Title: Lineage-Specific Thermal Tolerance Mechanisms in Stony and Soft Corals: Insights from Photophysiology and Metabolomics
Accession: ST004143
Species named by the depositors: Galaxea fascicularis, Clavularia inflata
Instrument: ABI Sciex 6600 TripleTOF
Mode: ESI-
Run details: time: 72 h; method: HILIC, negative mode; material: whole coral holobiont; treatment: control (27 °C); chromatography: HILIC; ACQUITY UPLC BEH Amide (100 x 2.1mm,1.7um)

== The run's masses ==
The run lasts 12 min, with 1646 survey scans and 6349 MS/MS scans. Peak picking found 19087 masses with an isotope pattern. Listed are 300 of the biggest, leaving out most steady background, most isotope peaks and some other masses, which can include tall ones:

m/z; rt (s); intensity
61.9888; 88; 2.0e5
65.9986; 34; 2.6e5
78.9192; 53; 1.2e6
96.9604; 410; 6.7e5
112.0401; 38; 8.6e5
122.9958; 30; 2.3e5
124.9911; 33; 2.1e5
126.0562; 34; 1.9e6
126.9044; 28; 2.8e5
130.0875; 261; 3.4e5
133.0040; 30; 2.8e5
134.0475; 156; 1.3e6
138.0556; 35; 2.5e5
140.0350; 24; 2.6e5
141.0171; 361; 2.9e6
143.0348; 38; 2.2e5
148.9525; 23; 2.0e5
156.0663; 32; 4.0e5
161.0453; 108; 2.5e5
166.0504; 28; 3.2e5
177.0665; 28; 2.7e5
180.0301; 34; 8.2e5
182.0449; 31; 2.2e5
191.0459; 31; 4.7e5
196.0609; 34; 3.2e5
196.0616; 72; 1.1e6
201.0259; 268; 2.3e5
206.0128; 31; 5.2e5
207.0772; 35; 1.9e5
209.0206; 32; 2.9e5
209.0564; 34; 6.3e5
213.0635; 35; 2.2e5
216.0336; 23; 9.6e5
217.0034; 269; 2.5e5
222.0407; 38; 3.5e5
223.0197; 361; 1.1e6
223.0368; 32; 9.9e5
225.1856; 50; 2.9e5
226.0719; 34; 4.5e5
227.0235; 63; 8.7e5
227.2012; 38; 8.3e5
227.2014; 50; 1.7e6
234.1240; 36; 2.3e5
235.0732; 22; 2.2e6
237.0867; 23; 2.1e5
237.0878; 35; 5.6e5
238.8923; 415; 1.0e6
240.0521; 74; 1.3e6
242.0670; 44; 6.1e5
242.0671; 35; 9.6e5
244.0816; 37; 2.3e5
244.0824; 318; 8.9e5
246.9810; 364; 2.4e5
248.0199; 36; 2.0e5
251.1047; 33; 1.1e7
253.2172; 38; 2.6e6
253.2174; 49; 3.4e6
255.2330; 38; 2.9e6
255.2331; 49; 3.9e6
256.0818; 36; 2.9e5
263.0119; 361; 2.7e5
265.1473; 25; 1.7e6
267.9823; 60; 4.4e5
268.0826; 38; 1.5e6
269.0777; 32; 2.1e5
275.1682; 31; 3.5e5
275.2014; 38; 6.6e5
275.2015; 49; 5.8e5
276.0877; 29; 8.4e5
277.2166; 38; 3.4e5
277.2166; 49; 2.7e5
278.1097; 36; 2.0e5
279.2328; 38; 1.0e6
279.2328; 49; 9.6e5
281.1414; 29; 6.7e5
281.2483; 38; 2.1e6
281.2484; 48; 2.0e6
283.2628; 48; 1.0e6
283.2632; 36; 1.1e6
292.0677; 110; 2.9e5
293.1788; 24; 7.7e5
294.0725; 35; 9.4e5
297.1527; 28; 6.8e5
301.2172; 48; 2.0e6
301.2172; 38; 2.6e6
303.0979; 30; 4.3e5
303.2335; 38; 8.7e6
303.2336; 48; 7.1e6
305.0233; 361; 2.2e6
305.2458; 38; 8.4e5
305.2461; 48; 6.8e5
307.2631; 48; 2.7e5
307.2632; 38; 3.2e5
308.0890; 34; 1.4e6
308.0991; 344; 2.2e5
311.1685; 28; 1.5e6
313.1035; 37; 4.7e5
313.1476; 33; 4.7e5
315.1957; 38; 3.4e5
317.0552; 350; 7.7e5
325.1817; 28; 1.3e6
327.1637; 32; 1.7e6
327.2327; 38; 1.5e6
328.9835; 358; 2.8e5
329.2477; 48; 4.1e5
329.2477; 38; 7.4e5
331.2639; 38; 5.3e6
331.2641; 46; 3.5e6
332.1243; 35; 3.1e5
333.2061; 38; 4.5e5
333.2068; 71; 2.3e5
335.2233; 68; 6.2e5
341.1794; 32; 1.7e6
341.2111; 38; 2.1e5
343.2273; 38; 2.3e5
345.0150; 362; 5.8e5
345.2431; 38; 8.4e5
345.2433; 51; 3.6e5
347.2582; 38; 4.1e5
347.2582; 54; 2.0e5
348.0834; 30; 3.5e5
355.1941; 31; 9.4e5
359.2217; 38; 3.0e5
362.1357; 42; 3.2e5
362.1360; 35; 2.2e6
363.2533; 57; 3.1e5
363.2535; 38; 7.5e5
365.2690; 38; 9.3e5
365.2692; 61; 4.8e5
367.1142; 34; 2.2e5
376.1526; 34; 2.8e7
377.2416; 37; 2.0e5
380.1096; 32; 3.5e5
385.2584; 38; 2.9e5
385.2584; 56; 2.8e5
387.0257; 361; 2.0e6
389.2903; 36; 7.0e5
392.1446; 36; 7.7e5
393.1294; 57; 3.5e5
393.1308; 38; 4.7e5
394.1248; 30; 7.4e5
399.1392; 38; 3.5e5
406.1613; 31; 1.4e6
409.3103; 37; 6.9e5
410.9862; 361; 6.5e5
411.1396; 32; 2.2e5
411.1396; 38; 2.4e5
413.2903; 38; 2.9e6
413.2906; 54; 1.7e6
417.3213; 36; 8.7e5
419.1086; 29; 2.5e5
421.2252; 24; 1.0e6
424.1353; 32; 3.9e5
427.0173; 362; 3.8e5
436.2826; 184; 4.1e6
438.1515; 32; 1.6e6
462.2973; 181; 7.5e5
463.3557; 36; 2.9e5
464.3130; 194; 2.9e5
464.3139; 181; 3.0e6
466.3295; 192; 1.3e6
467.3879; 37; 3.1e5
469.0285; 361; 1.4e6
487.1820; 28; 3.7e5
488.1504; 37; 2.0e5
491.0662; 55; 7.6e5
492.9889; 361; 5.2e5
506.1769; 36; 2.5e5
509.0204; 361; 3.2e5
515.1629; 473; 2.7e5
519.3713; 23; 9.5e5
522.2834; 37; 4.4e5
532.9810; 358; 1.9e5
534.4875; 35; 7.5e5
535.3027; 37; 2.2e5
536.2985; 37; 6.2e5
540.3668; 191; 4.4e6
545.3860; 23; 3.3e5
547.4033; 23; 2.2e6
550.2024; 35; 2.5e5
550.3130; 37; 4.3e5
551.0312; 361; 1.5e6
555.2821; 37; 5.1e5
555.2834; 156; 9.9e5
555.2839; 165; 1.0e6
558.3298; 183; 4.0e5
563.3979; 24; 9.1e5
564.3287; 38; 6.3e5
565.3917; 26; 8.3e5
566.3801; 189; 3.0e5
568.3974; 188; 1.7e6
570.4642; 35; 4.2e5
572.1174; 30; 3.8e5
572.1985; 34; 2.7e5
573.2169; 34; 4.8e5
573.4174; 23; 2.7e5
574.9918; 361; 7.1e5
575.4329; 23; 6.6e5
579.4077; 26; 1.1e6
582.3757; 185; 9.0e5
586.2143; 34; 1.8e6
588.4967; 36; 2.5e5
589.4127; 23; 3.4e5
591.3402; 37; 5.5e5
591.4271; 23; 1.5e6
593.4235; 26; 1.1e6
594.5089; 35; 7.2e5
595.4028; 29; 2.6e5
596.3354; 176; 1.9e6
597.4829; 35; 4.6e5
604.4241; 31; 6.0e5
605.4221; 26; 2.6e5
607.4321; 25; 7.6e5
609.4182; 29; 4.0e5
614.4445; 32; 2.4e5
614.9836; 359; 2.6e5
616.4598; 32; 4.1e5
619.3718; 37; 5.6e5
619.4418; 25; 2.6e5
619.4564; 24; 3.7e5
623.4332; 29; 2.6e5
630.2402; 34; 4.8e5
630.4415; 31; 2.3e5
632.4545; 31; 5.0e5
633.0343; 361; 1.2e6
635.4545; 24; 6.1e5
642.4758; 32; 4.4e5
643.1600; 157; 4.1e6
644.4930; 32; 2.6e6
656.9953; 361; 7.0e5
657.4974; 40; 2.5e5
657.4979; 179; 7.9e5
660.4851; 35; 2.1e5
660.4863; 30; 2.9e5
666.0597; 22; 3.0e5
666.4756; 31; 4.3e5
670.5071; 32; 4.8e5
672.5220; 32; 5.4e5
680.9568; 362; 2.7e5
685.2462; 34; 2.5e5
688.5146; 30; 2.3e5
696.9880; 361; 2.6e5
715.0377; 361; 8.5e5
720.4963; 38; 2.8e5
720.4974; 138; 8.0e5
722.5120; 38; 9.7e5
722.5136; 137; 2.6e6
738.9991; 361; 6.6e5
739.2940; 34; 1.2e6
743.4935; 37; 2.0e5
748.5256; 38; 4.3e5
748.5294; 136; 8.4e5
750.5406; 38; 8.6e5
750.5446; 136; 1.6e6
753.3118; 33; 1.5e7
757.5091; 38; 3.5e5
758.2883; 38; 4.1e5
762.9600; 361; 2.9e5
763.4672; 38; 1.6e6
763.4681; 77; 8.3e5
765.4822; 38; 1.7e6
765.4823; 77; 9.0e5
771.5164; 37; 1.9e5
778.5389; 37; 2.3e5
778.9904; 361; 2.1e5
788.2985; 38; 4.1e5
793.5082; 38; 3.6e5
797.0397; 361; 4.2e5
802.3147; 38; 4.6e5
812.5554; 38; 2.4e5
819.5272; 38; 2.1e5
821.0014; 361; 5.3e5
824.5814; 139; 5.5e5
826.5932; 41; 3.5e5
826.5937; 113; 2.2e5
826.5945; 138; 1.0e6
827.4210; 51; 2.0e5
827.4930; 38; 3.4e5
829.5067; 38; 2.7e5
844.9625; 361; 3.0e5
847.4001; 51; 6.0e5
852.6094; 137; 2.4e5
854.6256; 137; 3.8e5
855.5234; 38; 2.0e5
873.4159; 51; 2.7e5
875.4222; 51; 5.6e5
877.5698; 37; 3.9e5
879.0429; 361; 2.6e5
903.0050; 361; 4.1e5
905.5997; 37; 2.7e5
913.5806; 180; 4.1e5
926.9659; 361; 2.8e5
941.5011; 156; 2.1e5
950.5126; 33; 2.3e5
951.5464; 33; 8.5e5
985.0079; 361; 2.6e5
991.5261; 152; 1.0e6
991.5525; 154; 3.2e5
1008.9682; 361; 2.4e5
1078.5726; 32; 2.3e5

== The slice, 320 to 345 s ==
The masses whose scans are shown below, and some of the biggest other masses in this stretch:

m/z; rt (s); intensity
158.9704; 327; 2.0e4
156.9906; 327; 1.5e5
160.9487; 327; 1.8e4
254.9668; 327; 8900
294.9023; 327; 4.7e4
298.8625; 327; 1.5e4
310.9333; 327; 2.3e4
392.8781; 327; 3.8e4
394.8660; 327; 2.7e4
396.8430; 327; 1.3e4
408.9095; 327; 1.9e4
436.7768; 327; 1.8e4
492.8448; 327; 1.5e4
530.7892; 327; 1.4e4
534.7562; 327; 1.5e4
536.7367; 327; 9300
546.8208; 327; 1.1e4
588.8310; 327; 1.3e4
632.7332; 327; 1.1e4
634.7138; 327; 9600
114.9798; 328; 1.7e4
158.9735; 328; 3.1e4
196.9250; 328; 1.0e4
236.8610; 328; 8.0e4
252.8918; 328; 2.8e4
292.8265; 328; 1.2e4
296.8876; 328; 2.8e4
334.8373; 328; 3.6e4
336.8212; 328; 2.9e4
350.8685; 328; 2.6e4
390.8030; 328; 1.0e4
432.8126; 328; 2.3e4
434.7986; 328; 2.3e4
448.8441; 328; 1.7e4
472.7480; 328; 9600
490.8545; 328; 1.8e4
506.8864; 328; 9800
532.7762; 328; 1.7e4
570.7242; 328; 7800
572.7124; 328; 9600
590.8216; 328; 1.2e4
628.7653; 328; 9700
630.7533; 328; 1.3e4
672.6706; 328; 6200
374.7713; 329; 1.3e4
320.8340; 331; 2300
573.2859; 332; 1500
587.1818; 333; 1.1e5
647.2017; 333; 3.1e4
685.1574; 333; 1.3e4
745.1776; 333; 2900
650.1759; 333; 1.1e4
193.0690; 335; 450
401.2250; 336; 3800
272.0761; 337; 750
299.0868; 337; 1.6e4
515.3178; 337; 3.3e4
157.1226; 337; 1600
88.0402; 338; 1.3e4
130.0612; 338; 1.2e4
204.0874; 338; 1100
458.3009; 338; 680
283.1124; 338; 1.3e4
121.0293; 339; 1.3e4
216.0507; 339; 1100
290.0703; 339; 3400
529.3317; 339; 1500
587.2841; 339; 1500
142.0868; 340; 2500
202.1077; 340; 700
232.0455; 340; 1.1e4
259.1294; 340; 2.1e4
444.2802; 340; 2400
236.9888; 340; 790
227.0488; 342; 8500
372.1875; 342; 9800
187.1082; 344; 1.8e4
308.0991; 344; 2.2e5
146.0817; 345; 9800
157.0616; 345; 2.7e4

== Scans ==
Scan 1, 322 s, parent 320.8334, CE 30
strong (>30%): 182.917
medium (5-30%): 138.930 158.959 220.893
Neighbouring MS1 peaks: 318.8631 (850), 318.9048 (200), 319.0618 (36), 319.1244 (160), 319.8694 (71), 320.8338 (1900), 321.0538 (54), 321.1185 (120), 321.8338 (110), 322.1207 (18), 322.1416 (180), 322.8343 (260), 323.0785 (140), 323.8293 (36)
Likely inorganic or metal-containing ion. A better scan would help confirm this. Confidence 0.78.

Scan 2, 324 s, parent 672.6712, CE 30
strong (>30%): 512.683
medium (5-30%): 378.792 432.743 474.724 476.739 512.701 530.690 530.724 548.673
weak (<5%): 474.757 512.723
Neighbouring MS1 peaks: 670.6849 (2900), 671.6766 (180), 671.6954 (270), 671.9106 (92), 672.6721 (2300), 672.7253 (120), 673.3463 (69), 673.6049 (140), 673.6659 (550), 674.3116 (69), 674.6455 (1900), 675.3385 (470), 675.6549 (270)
Likely inorganic or metal-containing ion. Confidence 0.80.

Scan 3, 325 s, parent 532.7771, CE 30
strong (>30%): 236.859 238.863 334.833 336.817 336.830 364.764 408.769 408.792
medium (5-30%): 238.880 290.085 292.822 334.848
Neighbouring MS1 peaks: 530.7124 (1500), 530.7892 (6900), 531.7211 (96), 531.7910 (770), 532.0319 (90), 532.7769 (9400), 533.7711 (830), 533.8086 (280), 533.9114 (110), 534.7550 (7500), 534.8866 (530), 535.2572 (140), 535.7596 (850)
Likely inorganic or metal-containing ion. A better scan would help confirm this. Confidence 0.78.

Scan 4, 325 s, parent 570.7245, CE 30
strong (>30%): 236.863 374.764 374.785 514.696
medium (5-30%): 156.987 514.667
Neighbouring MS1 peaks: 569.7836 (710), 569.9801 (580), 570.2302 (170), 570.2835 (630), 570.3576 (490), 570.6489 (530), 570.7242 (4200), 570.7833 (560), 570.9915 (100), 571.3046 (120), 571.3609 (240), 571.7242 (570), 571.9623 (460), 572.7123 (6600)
Likely inorganic or metal-containing ion. A better scan would help confirm this. Confidence 0.78.

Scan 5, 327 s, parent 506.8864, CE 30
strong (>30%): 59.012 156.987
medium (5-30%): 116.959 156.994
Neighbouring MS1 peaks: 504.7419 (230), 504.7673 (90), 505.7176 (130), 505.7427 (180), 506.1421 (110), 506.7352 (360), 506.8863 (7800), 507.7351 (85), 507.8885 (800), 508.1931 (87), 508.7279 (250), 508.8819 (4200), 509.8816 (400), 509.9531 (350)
Reads as salt cluster ion (C4H6O13F6P2Na3-). A better scan would help confirm this. Confidence 0.76.

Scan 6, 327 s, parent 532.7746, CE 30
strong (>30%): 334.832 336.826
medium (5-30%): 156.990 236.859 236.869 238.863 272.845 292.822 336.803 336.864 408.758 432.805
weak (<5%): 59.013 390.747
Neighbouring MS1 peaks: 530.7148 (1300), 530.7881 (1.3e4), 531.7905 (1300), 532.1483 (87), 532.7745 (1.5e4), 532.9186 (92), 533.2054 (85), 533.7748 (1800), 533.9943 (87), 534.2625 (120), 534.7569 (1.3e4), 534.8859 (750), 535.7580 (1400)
Likely inorganic or metal-containing ion. A better scan would help confirm this. Confidence 0.78.

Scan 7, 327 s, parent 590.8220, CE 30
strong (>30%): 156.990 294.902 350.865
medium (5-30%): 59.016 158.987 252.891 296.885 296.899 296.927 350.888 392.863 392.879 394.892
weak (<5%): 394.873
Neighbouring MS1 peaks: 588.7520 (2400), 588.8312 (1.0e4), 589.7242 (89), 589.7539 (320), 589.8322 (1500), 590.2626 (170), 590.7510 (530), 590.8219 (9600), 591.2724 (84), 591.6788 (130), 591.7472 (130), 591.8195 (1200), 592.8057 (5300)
Likely inorganic or metal-containing ion. Confidence 0.80.

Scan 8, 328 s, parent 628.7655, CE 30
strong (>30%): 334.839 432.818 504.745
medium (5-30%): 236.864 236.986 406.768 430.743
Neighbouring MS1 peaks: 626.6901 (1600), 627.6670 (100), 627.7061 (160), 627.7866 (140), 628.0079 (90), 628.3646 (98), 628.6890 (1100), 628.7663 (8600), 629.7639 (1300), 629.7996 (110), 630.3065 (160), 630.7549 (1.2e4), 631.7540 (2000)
Likely inorganic or metal-containing ion. A better scan would help confirm this. Confidence 0.78.

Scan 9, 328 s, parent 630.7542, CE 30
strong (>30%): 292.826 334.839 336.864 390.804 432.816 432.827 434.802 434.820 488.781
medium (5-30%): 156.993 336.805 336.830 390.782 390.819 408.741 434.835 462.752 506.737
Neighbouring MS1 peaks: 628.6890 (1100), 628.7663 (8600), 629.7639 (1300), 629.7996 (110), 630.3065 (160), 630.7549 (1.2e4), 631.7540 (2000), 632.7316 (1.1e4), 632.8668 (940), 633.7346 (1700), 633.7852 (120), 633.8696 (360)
Likely inorganic or metal-containing ion. Confidence 0.80.

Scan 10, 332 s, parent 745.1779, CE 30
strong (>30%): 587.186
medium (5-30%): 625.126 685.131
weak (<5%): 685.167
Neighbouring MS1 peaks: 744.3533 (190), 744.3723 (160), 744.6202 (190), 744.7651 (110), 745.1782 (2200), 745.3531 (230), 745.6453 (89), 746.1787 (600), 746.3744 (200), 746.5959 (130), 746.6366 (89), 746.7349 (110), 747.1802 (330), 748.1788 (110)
Candidate ion formulas, none certain: C31H37O21-, score 0.39; C49H29O8-, score 0.27.

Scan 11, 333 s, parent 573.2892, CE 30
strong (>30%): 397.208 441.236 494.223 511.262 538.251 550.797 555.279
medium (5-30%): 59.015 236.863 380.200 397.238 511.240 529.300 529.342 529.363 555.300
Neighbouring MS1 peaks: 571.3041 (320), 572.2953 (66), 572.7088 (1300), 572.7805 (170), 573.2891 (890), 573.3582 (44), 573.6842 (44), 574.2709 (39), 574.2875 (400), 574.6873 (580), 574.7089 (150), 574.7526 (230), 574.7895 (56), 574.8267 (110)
Precursor loses H2O to 555.279, H2O + NH3 to 538.251, CO2 to 529.300. By mass alone: 59.015 C2H3O2-.

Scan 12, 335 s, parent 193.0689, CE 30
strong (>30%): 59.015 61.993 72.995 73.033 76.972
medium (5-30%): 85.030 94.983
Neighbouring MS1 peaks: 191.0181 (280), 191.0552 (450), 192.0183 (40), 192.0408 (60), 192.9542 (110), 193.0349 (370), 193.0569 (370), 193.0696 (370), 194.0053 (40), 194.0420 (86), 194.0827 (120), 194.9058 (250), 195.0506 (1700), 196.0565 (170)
No confident match or formula. The spectrum may be mixed.

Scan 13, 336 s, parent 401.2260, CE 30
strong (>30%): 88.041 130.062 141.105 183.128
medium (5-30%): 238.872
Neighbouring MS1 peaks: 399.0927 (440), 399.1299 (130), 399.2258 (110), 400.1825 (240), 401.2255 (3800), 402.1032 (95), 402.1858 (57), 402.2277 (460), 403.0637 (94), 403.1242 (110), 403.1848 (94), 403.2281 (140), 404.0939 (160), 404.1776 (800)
By mass alone: 141.105 C7H13N2O-, 88.041 C3H6NO2-.

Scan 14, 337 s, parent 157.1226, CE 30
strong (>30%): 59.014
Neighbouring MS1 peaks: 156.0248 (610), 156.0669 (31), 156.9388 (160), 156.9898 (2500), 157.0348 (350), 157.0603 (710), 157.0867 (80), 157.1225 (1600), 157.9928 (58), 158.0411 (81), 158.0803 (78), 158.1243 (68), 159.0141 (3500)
Likely formula C9H18O2 ([M-H]-, ion C9H17O2-). Confidence 0.84. The spectrum may be mixed.
Structure candidates for C9H18O2 [M-H]-, most likely first:
- Heptyl acetate, CCCCCCCOC(C)=O 0.32
- other 0.68
Peak formulas, by exact mass:
- m/z 59.014 C2H3O2- (C7H14 lost)

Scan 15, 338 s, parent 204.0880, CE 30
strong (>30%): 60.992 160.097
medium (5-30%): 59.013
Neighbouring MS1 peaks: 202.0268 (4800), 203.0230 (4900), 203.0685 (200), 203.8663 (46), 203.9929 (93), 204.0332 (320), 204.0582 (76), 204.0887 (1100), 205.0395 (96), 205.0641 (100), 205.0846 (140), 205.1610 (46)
Likely formula C8H15NO5 ([M-H]-, ion C8H14NO5-). Confidence 0.96.
Peak formulas, by exact mass:
- m/z 59.013 C2H3O2-
- m/z 60.992 CHO3-
- m/z 160.097 C7H14NO3- (CO2 lost)

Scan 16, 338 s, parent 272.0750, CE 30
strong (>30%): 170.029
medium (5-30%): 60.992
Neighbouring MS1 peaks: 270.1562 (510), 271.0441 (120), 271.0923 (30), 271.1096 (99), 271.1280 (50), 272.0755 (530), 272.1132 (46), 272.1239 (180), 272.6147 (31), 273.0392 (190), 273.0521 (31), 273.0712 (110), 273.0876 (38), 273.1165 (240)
Elutes with scan 15, and the two masses fit one molecule, C8H15NO5, as [M-H]- there and [M-H+HCOONa]- here. That would make the ion C9H15NNaO7-.
Peak formulas, by exact mass:
- m/z 60.992 CHO3-
- m/z 170.029 C3H8NO7-

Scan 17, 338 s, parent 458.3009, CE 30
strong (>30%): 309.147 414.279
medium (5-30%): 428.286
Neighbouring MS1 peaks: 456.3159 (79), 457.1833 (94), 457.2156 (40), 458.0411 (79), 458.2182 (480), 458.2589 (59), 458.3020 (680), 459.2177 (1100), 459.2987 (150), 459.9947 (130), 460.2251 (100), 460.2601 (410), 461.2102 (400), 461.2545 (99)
Ion formula probably C26H40N3O4-. Confidence 0.51.
Peak formulas, by exact mass:
- m/z 414.279 C24H36N3O3- (C2H4O lost)

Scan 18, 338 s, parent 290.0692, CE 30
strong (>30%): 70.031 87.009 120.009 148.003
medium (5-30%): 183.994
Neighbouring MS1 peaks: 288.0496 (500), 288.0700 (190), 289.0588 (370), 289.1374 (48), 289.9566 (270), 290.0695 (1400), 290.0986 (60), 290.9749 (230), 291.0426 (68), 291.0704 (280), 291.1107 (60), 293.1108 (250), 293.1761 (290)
Candidate ion formulas, none certain: C13H13N3O3P-, score 0.16. By mass alone: 87.009 C3H3O3-, 70.031 C3H4NO-.

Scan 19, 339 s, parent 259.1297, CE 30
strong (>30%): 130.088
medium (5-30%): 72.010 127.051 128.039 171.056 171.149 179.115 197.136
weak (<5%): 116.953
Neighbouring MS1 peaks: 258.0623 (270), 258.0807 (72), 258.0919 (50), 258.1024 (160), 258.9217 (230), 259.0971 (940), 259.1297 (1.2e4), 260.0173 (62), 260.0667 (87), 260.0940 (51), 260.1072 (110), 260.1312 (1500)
Likely formula C11H20N2O5 ([M-H]-, ion C11H19N2O5-). Confidence 0.95. Class: Carboxylic acids and derivatives.
Structure candidates for C11H20N2O5 [M-H]-, most likely first:
- gamma-Glu-Ile, CCC(C)C(NC(=O)CCC(N)C(=O)O)C(=O)O 0.09
- gamma-Glutamylleucine, CC(C)CC(NC(=O)CCC(N)C(=O)O)C(=O)O 0.08
- other 0.83
Peak formulas, by exact mass:
- m/z 72.010 C2H2NO2-
- m/z 127.051 C5H7N2O2-
- m/z 130.088 C6H12NO2-
- m/z 171.056 C10H7N2O-
- m/z 171.149 C9H19N2O- (C2O4 lost)

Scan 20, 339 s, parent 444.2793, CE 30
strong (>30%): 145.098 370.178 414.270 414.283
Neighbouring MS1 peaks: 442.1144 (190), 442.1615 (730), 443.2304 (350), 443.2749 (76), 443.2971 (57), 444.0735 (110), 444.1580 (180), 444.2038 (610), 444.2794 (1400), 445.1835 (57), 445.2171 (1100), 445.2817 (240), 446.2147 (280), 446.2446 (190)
Ion formula probably C20H38N5O6-. A better scan would help confirm this. Confidence 0.81.
Peak formulas, by exact mass:
- m/z 145.098 C6H13N2O2-
- m/z 414.270 C19H36N5O5- (CH2O lost)

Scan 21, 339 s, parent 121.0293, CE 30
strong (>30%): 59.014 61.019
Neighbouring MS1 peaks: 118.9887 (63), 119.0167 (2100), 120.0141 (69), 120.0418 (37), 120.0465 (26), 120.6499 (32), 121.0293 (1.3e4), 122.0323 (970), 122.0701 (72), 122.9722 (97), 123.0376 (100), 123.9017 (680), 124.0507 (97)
Likely formula C7H6O2 ([M-H]-, ion C7H5O2-).

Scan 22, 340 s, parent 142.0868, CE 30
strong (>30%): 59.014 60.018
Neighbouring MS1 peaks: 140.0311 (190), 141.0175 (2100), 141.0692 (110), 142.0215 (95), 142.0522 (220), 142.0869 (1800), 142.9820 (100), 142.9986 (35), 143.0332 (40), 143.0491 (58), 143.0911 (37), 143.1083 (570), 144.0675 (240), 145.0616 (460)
Likely formula C7H13NO2 ([M-H]-, ion C7H12NO2-). Some main peaks are unassigned, so the spectrum may be mixed.

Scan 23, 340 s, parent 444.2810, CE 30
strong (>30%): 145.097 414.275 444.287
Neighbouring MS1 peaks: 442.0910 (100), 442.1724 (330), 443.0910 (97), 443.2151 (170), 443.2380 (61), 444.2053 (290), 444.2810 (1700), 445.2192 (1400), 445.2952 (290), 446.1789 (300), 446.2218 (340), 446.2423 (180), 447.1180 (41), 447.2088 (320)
Ion formula probably C20H38N5O6-. Confidence 0.83.
Peak formulas, by exact mass:
- m/z 145.097 C6H13N2O2-
- m/z 414.275 C19H36N5O5- (CH2O lost)
- m/z 444.287 precursor

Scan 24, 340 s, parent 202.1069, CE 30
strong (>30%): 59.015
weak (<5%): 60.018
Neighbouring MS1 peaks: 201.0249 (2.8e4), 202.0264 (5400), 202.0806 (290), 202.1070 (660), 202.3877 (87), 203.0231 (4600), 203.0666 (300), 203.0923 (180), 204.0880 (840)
Appears at about the same time as scan 22, and together they fit one molecule, C7H13NO2, as [M-H]- there and [M+CH3COO]- here. Without that clue: Likely Acetylcarnitine, CC(=O)OC(CC(=O)O)C[N+](C)(C)C (C9H17NO4, [M-H]-). Confidence 0.79. The spectrum may be mixed.
Structure candidates for C9H18NO4 [M-H]-, most likely first:
- Acetylcarnitine, CC(=O)OC(CC(=O)O)C[N+](C)(C)C 0.79
- other 0.21
Peak formulas, by exact mass:
- m/z 59.015 C2H3O2- acetate or sugar cross-ring ion

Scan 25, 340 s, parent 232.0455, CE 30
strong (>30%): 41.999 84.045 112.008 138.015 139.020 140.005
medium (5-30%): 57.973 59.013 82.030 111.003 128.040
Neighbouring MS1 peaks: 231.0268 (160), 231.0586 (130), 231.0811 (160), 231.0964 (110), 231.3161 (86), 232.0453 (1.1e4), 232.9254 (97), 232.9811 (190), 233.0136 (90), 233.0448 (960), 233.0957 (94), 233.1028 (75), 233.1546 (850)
Candidate ion formulas, none certain: C12H10NO2S-, score 0.10. By mass alone: 82.030 C4H4NO-, 59.013 C2H3O2-.

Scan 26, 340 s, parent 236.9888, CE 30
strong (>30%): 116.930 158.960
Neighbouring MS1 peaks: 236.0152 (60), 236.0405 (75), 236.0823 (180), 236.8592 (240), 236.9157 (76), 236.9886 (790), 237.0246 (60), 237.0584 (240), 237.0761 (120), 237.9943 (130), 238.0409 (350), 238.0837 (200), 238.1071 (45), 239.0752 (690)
Likely inorganic or metal-containing ion. Confidence 0.80.

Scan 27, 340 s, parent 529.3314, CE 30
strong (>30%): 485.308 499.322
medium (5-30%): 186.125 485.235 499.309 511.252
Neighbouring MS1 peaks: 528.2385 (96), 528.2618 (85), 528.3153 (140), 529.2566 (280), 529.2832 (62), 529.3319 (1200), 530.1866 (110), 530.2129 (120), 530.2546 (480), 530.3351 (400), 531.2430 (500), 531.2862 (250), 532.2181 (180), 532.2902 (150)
Candidate ion formulas, none certain: C27H49N2O6S-, score 0.10. Precursor loses CH2O to 499.322.

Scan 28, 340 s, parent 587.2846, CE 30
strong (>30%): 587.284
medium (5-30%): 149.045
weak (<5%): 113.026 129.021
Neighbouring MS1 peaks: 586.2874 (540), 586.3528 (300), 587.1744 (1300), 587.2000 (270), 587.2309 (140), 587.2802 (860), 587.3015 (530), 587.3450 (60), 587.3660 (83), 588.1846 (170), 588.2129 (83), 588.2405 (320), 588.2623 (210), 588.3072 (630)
Ion formula probably C32H43O10-. Confidence 0.51. The spectrum may be mixed.
Peak formulas, by exact mass:
- m/z 129.021 C5H5O4-
- m/z 149.045 C5H9O5-
- m/z 587.284 precursor

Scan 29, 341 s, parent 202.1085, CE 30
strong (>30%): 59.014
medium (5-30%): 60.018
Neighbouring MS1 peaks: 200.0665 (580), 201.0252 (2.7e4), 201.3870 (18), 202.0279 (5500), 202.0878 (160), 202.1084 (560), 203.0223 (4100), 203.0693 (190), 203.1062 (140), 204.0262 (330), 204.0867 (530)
Comes out with scan 22, and the two masses fit one molecule, C7H13NO2, as [M-H]- there and [M+CH3COO]- here. From this scan alone: Likely Acetylcarnitine, CC(=O)OC(CC(=O)O)C[N+](C)(C)C (C9H17NO4, [M-H]-). Confidence 0.79. The spectrum may be mixed.
Structure candidates for C9H18NO4 [M-H]-, most likely first:
- Acetylcarnitine, CC(=O)OC(CC(=O)O)C[N+](C)(C)C 0.79
- other 0.21
Peak formulas, by exact mass:
- m/z 59.014 C2H3O2- acetate or sugar cross-ring ion

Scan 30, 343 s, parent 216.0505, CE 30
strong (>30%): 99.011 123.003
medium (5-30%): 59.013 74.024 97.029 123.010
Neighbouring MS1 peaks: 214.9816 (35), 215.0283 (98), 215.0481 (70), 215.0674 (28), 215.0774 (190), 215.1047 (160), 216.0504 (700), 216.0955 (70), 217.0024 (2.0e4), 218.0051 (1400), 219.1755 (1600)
By mass alone: 74.024 C2H4NO2-, 59.013 C2H3O2-.

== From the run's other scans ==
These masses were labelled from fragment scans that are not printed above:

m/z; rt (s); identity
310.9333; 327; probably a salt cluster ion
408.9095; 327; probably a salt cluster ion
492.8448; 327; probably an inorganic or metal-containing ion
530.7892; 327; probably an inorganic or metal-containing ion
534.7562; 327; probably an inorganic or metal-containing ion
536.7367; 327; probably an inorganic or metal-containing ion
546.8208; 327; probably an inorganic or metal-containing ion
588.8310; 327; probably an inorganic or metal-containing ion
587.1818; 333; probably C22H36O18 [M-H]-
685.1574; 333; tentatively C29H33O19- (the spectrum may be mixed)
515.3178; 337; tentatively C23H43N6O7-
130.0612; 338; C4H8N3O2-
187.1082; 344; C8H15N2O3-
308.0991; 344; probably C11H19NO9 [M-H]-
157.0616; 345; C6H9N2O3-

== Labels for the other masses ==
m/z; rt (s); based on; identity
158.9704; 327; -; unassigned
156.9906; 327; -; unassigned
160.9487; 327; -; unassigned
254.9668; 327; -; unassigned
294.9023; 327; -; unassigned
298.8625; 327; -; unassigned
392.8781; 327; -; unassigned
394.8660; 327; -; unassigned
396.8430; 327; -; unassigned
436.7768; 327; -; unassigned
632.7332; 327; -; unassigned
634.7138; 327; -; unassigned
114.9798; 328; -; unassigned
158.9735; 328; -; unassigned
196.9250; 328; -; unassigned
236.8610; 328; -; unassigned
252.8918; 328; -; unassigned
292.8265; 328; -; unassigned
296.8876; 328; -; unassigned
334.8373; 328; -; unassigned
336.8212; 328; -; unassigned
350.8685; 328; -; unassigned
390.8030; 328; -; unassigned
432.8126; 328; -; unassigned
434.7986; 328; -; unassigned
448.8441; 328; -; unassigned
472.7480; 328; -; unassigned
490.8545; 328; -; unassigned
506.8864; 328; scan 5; probably a salt cluster ion
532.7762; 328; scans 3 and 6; probably an inorganic or metal-containing ion
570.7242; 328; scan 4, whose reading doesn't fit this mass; unassigned
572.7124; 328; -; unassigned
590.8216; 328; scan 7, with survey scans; probably an isotope peak of 588.8310
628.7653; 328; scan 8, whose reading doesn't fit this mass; unassigned
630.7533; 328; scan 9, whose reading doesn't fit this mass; unassigned
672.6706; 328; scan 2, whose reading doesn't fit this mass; unassigned
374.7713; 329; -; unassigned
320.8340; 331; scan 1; probably an inorganic or metal-containing ion
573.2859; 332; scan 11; unassigned
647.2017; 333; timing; probably [M+CH3COO]- of the molecule that gives 587.1818 (C22H36O18)
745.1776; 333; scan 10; unassigned
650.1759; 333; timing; probably [M+NO3]- of the molecule that gives 587.1818 (C22H36O18)
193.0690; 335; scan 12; unassigned
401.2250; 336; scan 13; unassigned
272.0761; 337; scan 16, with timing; probably [M-H+HCOONa]- of the molecule that gives 204.0874 (C8H15NO5)
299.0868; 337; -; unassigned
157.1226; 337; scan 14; probably C9H18O2 [M-H]- (the spectrum may be mixed)
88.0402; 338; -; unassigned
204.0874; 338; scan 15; probably C8H15NO5 [M-H]-
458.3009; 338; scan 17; tentatively C26H40N3O4-
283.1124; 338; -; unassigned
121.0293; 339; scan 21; probably C7H6O2 [M-H]-
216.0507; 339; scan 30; unassigned
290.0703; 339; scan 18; unassigned
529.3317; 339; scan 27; unassigned
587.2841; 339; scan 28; tentatively C32H43O10- (the spectrum may be mixed)
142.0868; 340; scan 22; probably C7H13NO2 [M-H]- (the spectrum may be mixed)
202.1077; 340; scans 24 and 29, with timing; likely Acetylcarnitine, C9H17NO4 [M-H]- (the spectrum may be mixed), though it may just be [M+CH3COO]- of the molecule that gives 142.0868 (C7H13NO2)
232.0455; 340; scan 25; unassigned
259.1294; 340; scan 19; probably C11H20N2O5 [M-H]-
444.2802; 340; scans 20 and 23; tentatively C20H38N5O6-
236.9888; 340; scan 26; probably an inorganic or metal-containing ion
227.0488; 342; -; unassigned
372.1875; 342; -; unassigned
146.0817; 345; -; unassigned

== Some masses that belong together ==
- At 333 s, 3 masses probably come from one molecule, C22H36O18: 587.1818 [M-H]-, 647.2017 [M+CH3COO]- and 650.1759 [M+NO3]-.
- At 338 s, 2 masses probably come from one molecule, C8H15NO5: 204.0874 [M-H]- and 272.0761 [M-H+HCOONa]-.